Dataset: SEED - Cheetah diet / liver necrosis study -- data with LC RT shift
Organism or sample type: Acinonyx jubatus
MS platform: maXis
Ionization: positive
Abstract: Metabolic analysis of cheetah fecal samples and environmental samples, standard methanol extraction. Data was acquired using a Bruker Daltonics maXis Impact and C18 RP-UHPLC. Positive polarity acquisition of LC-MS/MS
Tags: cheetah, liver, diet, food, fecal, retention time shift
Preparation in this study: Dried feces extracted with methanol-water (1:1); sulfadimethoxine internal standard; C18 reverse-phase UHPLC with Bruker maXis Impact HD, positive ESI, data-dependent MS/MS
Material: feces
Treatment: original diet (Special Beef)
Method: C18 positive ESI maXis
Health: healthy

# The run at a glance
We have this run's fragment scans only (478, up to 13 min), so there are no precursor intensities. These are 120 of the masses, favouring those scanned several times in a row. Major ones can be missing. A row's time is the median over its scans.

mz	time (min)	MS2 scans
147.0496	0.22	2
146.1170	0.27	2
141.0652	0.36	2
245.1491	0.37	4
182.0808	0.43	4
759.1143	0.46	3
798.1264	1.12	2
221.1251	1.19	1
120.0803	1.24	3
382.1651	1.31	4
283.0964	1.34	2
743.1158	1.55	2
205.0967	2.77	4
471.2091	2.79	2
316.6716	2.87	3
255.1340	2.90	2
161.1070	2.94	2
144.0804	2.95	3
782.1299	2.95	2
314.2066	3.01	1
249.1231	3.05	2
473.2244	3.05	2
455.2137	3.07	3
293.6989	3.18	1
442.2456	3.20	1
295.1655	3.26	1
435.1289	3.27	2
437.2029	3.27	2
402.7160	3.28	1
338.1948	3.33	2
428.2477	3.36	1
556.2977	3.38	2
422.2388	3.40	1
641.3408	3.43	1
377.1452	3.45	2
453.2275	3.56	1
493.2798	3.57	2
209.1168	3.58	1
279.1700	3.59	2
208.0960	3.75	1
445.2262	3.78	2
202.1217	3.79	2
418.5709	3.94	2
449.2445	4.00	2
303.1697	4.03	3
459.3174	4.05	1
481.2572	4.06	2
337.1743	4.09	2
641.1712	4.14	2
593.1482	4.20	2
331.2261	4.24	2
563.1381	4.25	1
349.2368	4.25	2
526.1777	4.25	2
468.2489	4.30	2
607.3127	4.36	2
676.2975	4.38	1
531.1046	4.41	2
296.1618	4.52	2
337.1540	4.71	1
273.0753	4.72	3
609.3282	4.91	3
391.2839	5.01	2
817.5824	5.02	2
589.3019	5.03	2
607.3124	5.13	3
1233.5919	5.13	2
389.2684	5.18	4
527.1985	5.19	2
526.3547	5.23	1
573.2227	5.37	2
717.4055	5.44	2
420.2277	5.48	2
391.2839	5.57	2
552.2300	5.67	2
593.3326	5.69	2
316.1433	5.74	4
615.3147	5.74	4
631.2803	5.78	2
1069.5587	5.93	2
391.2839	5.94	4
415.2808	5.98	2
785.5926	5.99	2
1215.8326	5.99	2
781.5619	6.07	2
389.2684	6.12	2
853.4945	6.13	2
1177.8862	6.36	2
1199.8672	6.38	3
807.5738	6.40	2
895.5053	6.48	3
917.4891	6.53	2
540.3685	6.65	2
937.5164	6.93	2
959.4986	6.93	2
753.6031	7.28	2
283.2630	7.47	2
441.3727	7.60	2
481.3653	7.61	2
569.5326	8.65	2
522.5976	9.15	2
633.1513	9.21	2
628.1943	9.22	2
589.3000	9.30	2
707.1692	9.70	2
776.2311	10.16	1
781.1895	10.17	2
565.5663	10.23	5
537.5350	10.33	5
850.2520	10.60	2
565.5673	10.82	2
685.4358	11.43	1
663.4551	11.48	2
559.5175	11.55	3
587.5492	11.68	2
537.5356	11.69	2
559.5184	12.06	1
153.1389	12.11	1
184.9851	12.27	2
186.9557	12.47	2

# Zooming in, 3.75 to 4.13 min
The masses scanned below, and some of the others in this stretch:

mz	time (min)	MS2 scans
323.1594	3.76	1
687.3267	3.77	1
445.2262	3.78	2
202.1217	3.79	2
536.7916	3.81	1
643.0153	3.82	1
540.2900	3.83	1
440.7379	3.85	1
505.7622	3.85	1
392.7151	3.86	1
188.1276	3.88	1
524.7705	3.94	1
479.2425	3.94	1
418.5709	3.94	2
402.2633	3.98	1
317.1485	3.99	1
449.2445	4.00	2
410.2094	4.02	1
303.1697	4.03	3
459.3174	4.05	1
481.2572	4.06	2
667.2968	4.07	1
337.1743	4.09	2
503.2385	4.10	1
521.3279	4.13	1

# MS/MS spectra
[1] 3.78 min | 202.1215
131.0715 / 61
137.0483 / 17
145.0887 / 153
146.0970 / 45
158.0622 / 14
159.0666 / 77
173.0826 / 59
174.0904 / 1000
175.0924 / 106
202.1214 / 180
[M+H]+ of C13H15NO; best candidate, uncertain: 6-ethoxy-2,4-dimethylquinoline, CCOc1ccc2nc(C)cc(C)c2c1. Confidence 0.68. Likely class: Quinolines and derivatives.
Peaks: 202.1214 C13H16NO+ precursor | 174.0904 C11H12NO+ (C2H4 lost) | 145.0887 C10H11N+•
Structure candidates for C13H15NO [M+H]+, most likely first: 6-ethoxy-2,4-dimethylquinoline, CCOc1ccc2nc(C)cc(C)c2c1 0.68 | something else 0.32

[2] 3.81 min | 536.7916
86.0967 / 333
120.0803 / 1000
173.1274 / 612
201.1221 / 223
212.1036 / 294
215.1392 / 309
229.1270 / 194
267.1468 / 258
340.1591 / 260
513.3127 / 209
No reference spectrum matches. No formula scored well. Small ions: 120.0803 C8H10N+, 86.0967 C5H12N+. Possible markers: 120.0803 (phenylalanine immonium), 86.0967 (leucine or isoleucine immonium).

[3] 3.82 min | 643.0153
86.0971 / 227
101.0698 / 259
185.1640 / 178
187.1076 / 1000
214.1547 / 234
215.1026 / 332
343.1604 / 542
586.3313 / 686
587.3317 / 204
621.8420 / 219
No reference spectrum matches. No formula scored well. Small ions: 101.0698 C4H9N2O+.

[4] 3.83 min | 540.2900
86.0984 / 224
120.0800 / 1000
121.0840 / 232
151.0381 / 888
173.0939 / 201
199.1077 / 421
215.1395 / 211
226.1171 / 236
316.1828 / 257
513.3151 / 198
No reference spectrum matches. No formula scored well. Small ions: 120.0800 C8H10N+. Possible markers: 120.0800 (phenylalanine immonium).

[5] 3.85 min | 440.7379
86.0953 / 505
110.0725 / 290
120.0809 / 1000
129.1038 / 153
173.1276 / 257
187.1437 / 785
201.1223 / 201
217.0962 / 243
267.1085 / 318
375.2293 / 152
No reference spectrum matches. No formula scored well. Small ions: 120.0809 C8H10N+. Possible markers: 120.0809 (phenylalanine immonium).

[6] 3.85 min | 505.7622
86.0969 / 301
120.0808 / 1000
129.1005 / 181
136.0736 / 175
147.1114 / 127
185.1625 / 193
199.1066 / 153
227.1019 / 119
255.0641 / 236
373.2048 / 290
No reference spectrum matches. No formula scored well. Small ions: 120.0808 C8H10N+. Possible markers: 120.0808 (phenylalanine immonium).

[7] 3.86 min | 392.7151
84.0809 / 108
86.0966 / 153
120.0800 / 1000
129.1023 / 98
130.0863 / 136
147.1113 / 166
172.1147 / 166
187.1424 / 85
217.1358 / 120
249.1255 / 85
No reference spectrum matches. No formula scored well. Small ions: 130.0863 C6H12NO2+, 129.1023 C6H13N2O+, 120.0800 C8H10N+, 86.0966 C5H12N+, 84.0809 C5H10N+. Possible markers: 120.0800 (phenylalanine immonium), 86.0966 (leucine or isoleucine immonium).

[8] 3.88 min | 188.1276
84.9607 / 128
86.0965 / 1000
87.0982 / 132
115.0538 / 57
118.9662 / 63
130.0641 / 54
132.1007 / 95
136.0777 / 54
C9H18NO3+; most likely C9H17NO3 as [M+H]+. No structure assigned. A better scan would help confirm this. Confidence 0.80.
Peaks: 132.1007 C6H14NO2+ (C3H4O lost) | 86.0965 C5H12N+

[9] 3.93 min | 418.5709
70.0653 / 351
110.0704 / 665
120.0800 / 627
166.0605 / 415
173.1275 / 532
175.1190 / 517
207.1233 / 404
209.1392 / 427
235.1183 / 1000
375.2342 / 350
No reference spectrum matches. No formula scored well. Small ions: 120.0800 C8H10N+, 110.0704 C5H8N3+, 70.0653 C4H8N+. Possible markers: 120.0800 (phenylalanine immonium), 110.0704 (histidine immonium), 70.0653 (proline immonium).

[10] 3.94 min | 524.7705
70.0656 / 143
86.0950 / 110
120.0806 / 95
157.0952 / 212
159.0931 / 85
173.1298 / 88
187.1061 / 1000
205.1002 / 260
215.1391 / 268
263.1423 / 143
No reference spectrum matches. No formula scored well. Small ions: 120.0806 C8H10N+, 70.0656 C4H8N+.

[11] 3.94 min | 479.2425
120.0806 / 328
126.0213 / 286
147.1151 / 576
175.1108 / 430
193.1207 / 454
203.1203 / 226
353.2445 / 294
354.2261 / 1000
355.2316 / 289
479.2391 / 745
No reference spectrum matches. No formula scored well. Small ions: 120.0806 C8H10N+. Possible markers: 120.0806 (phenylalanine immonium).

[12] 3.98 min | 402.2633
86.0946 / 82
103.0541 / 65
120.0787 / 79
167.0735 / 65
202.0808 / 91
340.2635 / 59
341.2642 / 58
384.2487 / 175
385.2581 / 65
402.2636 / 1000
Best ion formula, uncertain: C24H36NO4+.

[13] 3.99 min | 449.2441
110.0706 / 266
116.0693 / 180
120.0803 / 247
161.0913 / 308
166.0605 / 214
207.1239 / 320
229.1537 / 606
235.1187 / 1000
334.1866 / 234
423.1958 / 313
Reads as magnesium adduct ion (MgC17H37N4O8+). Confidence 0.81.

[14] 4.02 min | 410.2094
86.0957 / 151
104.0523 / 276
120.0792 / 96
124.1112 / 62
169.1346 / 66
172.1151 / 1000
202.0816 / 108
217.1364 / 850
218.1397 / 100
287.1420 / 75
C20H32N3O4S+; most likely C20H31N3O4S as [M+H]+. No structure assigned. Confidence 0.98.
Peaks: 287.1420 C13H23N2O3S+ | 217.1364 C10H21N2OS+ | 202.0816 C7H12N3O4+ | 172.1151 C9H18NS+ | 124.1112 C8H14N+ | 104.0523 C4H10NS+ | 86.0957 C5H12N+

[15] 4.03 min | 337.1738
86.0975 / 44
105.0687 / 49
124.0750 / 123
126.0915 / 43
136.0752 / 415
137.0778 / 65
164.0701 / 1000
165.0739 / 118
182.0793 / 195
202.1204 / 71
Best ion formula, uncertain: C17H25N2O5+. Confidence 0.54.
Peaks: 164.0701 C9H10NO2+ | 136.0752 C8H10NO+ | 126.0915 C7H12NO+ | 124.0750 C7H10NO+ | 105.0687 C8H9+

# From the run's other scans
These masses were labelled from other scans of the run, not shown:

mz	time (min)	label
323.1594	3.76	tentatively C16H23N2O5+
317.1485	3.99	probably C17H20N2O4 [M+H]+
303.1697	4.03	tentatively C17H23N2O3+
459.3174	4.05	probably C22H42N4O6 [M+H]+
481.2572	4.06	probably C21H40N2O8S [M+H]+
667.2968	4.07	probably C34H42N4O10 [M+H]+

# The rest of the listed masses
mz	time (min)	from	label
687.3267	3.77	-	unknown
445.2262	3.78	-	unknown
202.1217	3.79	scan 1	tentatively 6-ethoxy-2,4-dimethylquinoline, C13H15NO [M+H]+
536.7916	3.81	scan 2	unknown
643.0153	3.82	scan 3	unknown
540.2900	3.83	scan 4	unknown
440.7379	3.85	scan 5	unknown
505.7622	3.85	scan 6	unknown
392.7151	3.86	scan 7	unknown
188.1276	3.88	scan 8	probably C9H17NO3 [M+H]+
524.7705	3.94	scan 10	unknown
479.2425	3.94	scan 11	unknown
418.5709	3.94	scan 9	unknown
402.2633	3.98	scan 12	tentatively C24H36NO4+
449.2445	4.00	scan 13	probably a magnesium adduct ion
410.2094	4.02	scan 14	probably C20H31N3O4S [M+H]+
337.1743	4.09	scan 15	tentatively C17H25N2O5+
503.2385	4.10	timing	probably [M+Na]+ of the molecule that gives 481.2572 (C21H40N2O8S)
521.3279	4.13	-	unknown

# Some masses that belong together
- At 4.06 min, 2 masses probably come from one molecule, C21H40N2O8S: 481.2572 [M+H]+ and 503.2385 [M+Na]+.